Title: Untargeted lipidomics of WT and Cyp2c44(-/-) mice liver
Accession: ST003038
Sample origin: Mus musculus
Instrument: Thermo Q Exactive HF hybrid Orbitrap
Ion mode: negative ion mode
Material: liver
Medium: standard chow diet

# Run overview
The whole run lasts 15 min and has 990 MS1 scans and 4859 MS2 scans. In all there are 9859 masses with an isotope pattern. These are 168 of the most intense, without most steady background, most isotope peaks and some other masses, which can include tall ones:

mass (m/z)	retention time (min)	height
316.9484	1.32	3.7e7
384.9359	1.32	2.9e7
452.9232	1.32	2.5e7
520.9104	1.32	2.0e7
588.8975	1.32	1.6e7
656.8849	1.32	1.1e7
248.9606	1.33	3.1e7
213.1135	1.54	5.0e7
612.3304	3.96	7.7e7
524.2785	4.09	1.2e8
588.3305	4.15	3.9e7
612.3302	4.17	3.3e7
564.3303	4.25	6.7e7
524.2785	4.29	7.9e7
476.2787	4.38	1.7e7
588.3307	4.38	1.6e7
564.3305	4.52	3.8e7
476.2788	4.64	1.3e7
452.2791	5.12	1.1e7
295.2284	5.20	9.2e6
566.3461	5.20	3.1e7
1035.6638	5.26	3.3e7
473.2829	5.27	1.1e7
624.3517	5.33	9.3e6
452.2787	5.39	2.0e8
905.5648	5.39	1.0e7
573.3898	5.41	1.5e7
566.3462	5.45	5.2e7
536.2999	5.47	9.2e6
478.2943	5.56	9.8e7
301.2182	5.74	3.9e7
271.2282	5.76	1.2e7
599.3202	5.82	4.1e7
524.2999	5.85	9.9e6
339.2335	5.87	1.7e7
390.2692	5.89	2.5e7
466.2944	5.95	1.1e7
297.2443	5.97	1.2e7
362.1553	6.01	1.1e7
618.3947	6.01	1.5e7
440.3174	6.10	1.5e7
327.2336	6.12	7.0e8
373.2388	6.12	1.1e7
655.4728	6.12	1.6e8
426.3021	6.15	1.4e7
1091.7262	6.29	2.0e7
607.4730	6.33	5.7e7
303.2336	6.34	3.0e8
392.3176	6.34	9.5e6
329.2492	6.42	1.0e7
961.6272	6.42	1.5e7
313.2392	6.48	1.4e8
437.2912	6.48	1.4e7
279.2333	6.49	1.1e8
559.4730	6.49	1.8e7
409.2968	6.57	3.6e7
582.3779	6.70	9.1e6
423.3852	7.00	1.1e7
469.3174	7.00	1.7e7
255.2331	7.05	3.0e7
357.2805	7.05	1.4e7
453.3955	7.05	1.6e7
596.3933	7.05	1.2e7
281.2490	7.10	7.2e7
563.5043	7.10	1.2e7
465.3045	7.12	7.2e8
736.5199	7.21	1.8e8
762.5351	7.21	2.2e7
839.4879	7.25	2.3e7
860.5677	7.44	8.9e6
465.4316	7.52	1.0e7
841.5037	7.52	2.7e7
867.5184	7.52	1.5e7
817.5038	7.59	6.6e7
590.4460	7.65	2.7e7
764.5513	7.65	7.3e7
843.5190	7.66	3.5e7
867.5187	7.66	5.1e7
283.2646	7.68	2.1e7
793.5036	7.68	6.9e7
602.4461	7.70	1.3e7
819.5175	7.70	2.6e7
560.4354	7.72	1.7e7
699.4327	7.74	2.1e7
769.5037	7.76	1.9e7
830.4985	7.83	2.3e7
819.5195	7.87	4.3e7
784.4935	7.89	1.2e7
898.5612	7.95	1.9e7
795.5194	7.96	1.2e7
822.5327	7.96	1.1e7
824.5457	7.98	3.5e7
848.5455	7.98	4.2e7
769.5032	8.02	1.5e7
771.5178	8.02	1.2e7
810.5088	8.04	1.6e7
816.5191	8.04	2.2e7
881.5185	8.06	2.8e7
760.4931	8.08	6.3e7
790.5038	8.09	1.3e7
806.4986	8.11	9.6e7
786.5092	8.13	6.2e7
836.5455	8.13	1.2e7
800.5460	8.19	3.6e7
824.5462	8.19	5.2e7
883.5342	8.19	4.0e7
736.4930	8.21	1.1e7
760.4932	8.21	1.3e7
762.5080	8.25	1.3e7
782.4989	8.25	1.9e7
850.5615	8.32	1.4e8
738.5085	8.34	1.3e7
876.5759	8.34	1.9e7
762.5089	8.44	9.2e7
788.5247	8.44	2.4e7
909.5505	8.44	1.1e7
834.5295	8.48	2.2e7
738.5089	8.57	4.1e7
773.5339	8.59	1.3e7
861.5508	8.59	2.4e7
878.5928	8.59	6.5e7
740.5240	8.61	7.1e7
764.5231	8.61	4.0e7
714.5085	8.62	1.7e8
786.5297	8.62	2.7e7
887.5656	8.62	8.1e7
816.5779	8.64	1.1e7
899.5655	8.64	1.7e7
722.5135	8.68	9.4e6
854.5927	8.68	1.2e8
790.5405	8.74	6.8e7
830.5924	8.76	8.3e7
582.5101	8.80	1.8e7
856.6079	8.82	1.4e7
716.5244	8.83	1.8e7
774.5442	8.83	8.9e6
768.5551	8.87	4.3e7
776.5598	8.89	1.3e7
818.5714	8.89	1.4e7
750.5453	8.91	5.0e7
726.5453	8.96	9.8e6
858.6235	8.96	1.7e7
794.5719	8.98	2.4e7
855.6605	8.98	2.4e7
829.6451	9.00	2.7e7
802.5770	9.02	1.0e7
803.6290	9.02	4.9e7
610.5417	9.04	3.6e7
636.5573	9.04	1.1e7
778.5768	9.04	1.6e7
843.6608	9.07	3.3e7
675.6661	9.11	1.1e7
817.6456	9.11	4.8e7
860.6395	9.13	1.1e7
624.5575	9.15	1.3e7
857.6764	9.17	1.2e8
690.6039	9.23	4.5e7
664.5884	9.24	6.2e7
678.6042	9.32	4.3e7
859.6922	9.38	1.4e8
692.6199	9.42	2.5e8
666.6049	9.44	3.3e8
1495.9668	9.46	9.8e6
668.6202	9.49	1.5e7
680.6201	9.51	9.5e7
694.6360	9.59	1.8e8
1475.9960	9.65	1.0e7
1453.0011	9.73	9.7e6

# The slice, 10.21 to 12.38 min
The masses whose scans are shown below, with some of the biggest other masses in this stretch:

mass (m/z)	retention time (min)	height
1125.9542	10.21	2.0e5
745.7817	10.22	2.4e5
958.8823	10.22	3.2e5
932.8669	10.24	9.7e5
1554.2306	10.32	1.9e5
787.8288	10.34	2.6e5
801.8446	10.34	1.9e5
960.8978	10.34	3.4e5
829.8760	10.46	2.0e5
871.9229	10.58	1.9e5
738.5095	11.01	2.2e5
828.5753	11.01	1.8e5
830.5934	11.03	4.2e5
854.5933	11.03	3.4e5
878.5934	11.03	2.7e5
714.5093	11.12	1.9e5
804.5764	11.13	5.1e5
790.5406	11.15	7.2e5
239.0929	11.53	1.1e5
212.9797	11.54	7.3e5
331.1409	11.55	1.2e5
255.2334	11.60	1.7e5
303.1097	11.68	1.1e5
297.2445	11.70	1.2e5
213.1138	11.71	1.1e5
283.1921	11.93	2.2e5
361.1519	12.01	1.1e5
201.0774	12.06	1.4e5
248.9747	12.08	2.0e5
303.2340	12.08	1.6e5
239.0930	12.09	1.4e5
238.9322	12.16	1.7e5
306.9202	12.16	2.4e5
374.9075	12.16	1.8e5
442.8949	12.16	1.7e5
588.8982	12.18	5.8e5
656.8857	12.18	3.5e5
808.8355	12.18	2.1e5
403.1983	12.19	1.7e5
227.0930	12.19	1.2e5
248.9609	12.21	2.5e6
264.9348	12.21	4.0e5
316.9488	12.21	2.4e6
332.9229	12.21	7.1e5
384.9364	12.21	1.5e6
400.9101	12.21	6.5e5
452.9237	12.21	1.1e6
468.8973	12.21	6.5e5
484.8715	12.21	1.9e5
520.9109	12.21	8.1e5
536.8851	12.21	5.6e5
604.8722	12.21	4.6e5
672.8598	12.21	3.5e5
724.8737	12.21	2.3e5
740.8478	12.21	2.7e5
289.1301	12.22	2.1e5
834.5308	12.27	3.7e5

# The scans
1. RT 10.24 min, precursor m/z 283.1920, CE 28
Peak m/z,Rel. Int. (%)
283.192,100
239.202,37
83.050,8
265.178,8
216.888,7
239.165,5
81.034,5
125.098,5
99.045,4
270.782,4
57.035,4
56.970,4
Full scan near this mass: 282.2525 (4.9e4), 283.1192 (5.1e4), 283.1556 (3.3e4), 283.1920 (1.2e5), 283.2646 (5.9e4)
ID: Likely formula C16H28O4 ([M-H]-, ion C16H27O4-). Confidence 0.87. The spectrum may be mixed.
Annotated peaks: 57.035 C3H5O- | 81.034 C5H5O- | 83.050 C5H7O- | 99.045 C5H7O2- | 125.098 C8H13O- | 239.165 C14H23O3- loss of C2H4O | 239.202 C15H27O2- loss of CO2 | 283.192 precursor

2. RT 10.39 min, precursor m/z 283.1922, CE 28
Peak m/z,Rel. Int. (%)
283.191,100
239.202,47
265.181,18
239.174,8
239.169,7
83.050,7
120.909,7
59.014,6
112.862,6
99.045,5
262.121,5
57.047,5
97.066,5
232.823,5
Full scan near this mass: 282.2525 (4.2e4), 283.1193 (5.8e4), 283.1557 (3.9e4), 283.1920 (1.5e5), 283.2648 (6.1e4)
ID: Likely formula C16H28O4 ([M-H]-, ion C16H27O4-). Confidence 0.86. The spectrum may be mixed.
Annotated peaks: 59.014 C2H3O2- | 83.050 C5H7O- | 97.066 C6H9O- | 99.045 C5H7O2- | 239.202 C15H27O2- loss of CO2 | 265.181 C16H25O3- loss of H2O | 283.191 precursor

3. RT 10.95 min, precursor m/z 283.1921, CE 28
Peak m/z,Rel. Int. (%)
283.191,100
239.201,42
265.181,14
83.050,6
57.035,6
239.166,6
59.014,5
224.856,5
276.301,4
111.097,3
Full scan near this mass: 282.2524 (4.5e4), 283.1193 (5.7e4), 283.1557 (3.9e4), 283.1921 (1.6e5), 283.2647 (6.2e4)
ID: Likely formula C16H28O4 ([M-H]-, ion C16H27O4-). The spectrum may be mixed.

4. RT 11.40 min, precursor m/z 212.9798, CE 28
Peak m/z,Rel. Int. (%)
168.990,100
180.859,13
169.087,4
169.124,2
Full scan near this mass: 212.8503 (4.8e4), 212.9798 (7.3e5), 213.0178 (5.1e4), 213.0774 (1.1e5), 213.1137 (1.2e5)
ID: Tentatively PFBA, O=C(O)C(F)(F)C(F)(F)C(F)(F)F (C4HF7O2, [M-H]-). Confidence 0.58. Likely class: Alkyl halides.
Annotated peaks: 168.990 C3F7- loss of CO2
Structure candidates for C4HF7O2 [M-H]-, most likely first: PFBA, O=C(O)C(F)(F)C(F)(F)C(F)(F)F: 0.58 | not listed: 0.42

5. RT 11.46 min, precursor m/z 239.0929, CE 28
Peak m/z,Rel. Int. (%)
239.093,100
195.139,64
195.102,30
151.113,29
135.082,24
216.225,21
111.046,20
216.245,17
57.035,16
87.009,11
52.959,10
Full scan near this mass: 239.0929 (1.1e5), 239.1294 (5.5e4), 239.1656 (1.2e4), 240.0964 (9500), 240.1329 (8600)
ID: Composition C12H15O5-; not identified further. A better scan would help confirm this.

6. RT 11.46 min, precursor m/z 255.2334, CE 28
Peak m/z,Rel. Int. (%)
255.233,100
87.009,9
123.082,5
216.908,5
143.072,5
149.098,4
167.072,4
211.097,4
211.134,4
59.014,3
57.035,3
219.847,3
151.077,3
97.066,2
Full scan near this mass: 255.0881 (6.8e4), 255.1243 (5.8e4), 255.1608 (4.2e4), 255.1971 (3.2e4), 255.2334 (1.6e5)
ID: Likely formula C16H32O2 ([M-H]-, ion C16H31O2-). The spectrum may be mixed.

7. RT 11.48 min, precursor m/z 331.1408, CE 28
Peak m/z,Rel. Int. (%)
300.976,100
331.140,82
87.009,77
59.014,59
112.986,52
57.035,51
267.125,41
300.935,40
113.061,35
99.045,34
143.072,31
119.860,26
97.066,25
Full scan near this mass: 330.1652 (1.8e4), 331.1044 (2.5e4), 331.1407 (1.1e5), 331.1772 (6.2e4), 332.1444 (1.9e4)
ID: Best ion formula, uncertain: C15H23O8-. This ion alone may not settle the call. Confidence 0.85. The spectrum may be mixed.
Annotated peaks: 57.035 C3H5O- | 59.014 C2H3O2- | 87.009 C3H3O3- | 97.066 C6H9O- | 99.045 C5H7O2- | 113.061 C6H9O2- | 143.072 C7H11O3- | 331.140 precursor

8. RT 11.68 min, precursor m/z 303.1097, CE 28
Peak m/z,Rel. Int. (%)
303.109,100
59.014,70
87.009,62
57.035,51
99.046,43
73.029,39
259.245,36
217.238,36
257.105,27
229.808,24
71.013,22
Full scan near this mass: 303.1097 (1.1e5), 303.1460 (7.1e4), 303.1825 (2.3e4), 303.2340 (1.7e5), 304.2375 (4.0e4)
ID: Best ion formula, uncertain: C13H19O8-. This ion alone may not settle the call. Confidence 0.87. The spectrum may be mixed.
Annotated peaks: 57.035 C3H5O- | 59.014 C2H3O2- | 71.013 C3H3O2- | 73.029 C3H5O2- | 87.009 C3H3O3- | 99.046 C5H7O2- | 303.109 precursor

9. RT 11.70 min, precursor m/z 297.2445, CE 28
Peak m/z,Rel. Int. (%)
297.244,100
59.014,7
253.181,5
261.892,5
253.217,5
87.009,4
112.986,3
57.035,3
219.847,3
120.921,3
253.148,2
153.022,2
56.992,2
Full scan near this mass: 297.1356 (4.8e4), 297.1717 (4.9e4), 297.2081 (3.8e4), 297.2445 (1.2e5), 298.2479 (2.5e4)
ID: Best ion formula, uncertain: C18H33O3-. A better scan would help confirm this. The spectrum may be mixed.

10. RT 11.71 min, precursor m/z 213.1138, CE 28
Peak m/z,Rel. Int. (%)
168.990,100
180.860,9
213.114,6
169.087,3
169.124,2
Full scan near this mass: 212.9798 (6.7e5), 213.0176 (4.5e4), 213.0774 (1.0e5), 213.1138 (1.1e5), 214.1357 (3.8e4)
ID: Best ion formula, uncertain: C11H17O4-. This ion alone may not settle the call. Much of the strong signal is not assigned to this ion. The spectrum may be mixed.

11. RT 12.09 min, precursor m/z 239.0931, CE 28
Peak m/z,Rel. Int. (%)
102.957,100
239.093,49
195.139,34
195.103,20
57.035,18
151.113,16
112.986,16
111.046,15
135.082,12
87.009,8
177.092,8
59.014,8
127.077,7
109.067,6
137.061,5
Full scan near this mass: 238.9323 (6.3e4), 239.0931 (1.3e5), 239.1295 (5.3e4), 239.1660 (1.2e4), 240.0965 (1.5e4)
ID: Best ion formula, uncertain: C12H15O5-. The spectrum may be mixed.

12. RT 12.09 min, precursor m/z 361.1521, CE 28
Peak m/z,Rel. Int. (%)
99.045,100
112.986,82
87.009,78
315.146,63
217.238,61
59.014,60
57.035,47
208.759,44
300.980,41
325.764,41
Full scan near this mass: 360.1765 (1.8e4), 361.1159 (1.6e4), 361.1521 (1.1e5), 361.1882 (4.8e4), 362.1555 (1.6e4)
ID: Best ion formula, uncertain: C16H25O9-. This ion alone may not settle the call. Confidence 0.75.
Annotated peaks: 57.035 C3H5O- | 59.014 C2H3O2- | 87.009 C3H3O3- | 99.045 C5H7O2- | 315.146 C15H23O7- loss of CH2O2

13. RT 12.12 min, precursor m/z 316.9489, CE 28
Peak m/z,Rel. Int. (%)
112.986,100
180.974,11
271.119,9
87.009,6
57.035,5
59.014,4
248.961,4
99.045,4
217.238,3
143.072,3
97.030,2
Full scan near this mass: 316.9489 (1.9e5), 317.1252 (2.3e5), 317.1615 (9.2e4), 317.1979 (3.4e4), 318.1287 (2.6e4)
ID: Reads as salt cluster ion (C5HO6F6Na2-). Confidence 0.95. The spectrum may be mixed.

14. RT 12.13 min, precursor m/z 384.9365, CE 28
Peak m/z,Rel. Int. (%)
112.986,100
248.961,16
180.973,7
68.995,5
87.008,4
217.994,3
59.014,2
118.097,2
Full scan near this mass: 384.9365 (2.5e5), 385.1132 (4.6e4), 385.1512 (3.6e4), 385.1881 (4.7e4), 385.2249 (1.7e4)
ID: Reads as salt cluster ion (C6O6F9Na2-). Confidence 0.96.

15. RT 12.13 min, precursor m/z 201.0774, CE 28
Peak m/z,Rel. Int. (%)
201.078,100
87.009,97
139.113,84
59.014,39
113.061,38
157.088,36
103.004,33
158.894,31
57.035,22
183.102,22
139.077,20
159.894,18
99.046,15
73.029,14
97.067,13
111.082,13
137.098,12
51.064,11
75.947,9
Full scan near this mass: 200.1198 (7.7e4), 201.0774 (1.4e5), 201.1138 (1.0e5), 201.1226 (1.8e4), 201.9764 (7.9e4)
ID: Likely formula C9H14O5 ([M-H]-, ion C9H13O5-). Confidence 0.71. The spectrum may be mixed.
Annotated peaks: 57.035 C3H5O- | 59.014 C2H3O2- | 73.029 C3H5O2- | 87.009 C3H3O3- | 97.067 C6H9O- | 99.046 C5H7O2- | 103.004 C3H3O4- loss of C6H10O | 111.082 C7H11O- loss of C2H2O4 | 113.061 C6H9O2- loss of C3H4O3 | 139.077 C8H11O2- loss of CH2O3 | 157.088 C8H13O3- loss of CO2 | 201.078 precursor

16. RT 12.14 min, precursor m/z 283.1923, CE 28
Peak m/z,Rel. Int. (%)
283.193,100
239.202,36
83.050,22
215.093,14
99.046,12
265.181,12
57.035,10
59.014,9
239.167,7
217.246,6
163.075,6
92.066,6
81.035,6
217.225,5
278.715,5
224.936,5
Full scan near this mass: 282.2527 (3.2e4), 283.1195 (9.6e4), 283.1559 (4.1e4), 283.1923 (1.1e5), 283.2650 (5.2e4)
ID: Likely formula C16H28O4 ([M-H]-, ion C16H27O4-). Confidence 0.86. The spectrum may be mixed.
Annotated peaks: 57.035 C3H5O- | 59.014 C2H3O2- | 81.035 C5H5O- | 83.050 C5H7O- | 99.046 C5H7O2- | 239.202 C15H27O2- loss of CO2 | 265.181 C16H25O3- loss of H2O | 283.193 precursor

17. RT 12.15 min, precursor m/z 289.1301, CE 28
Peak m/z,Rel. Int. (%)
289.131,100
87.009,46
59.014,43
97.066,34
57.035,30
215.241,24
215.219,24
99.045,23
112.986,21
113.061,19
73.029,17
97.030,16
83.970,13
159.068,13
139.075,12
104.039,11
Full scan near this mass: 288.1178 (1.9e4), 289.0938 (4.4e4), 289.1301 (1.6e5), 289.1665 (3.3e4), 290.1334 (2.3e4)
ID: Best ion formula, uncertain: C13H21O7-. Confidence 0.73.
Annotated peaks: 57.035 C3H5O- | 59.014 C2H3O2- | 73.029 C3H5O2- | 87.009 C3H3O3- | 97.030 C5H5O2- | 97.066 C6H9O- | 99.045 C5H7O2- | 113.061 C6H9O2- | 289.131 precursor

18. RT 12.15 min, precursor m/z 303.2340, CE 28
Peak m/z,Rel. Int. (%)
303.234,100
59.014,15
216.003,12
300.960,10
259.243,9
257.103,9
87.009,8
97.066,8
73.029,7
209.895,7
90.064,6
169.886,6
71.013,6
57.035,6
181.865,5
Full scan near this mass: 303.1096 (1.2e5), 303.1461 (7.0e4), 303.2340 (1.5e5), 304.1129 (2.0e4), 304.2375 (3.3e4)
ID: Composition C20H31O2-; not identified further. A better scan would help confirm this. The spectrum may be mixed.

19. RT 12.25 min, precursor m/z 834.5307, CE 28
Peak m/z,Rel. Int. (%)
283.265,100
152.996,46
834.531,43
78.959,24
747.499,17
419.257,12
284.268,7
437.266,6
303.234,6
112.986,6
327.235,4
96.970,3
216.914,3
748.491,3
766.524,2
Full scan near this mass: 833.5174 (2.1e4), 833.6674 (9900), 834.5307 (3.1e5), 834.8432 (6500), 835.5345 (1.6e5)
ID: The fragments point to phosphatidylserine: PS 18:0_22:6, C46H78NO10P, [M-H]-. Chain lengths come from the fragments; sn-positions and double-bond positions are open.
Annotated peaks: 78.959 O3P- | 152.996 C3H6O5P- | 283.265 C18H35O2- | 303.234 C20H31O2- | 327.235 C22H31O2- | 419.257 C21H40O6P- | 747.499 C43H72O8P- loss of C3H5NO2 | 834.531 precursor

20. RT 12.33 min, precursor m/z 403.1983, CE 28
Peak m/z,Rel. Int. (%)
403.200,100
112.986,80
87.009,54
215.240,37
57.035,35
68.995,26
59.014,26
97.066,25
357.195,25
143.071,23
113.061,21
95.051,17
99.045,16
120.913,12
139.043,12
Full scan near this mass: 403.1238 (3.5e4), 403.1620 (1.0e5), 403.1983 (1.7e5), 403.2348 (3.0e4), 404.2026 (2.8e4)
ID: Best ion formula, uncertain: C19H31O9-. This spectrum alone may not be enough to confirm it. Confidence 0.77. The spectrum may be mixed.
Annotated peaks: 57.035 C3H5O- | 59.014 C2H3O2- | 87.009 C3H3O3- | 95.051 C6H7O- | 97.066 C6H9O- | 99.045 C5H7O2- | 113.061 C6H9O2- | 143.071 C7H11O3- | 403.200 precursor

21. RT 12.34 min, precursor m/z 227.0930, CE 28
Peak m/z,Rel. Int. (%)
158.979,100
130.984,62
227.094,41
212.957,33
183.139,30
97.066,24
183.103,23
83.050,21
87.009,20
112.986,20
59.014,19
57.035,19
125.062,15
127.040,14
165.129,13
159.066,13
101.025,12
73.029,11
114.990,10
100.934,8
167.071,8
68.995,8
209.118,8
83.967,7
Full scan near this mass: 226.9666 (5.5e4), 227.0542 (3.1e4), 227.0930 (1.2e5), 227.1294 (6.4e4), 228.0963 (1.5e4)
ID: Best ion formula, uncertain: C11H15O5-. The spectrum may be mixed.

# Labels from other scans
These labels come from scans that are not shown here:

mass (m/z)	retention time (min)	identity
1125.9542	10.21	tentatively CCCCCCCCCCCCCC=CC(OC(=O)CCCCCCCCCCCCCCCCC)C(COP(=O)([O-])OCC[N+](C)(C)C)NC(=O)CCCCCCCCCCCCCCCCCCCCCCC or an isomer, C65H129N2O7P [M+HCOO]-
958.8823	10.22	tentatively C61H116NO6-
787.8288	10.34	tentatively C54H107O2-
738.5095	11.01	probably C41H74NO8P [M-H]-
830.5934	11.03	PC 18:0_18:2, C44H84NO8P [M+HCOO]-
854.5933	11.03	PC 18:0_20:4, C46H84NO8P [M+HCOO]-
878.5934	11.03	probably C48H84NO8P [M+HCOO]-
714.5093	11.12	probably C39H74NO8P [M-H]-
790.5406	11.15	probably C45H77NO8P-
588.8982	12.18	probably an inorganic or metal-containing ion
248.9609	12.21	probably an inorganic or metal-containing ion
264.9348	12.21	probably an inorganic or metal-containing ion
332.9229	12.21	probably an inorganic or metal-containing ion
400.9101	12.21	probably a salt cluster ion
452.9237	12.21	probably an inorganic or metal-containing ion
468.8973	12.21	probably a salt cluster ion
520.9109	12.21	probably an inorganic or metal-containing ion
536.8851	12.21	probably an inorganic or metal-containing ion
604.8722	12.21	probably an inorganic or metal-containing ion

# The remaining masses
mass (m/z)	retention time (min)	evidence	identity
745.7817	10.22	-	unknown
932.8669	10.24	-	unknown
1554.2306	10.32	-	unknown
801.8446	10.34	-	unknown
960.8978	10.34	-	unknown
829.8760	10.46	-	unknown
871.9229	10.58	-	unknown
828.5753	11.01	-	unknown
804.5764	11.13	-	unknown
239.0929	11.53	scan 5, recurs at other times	probably C12H15O5- (perhaps background, or a peak's tail)
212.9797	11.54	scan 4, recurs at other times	tentatively PFBA, C4HF7O2 [M-H]-, usually a lab contaminant (perhaps background, or a peak's tail)
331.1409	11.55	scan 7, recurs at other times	tentatively C15H23O8- (the spectrum may be mixed) (perhaps background, or a peak's tail)
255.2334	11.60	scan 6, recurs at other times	probably C16H32O2 [M-H]- (the spectrum may be mixed) (perhaps background, or a peak's tail)
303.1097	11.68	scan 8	tentatively C13H19O8- (the spectrum may be mixed)
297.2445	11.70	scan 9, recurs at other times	tentatively C18H33O3- (the spectrum may be mixed) (perhaps background, or a peak's tail)
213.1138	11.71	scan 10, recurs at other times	tentatively C11H17O4- (the spectrum may be mixed) (perhaps background, or a peak's tail)
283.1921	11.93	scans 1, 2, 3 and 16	probably C16H28O4 [M-H]- (the spectrum may be mixed)
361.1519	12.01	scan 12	tentatively C16H25O9-
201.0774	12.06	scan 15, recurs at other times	probably C9H14O5 [M-H]- (the spectrum may be mixed) (perhaps background, or a peak's tail)
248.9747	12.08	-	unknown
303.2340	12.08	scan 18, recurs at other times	probably C20H31O2- (the spectrum may be mixed) (perhaps background, or a peak's tail)
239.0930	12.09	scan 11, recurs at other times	tentatively C12H15O5- (the spectrum may be mixed) (perhaps background, or a peak's tail)
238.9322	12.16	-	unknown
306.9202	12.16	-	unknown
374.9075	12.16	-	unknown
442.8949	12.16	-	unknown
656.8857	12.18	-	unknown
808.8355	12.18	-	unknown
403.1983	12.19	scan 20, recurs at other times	tentatively C19H31O9- (the spectrum may be mixed) (perhaps background, or a peak's tail)
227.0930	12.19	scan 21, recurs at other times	tentatively C11H15O5- (the spectrum may be mixed) (perhaps background, or a peak's tail)
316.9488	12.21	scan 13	probably a salt cluster ion
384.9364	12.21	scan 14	probably a salt cluster ion
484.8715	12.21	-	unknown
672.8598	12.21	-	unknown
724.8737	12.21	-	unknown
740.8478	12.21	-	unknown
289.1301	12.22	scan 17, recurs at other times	tentatively C13H21O7- (perhaps background, or a peak's tail)
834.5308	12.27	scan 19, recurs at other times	PS 18:0_22:6, C46H78NO10P [M-H]- (perhaps background, or a peak's tail)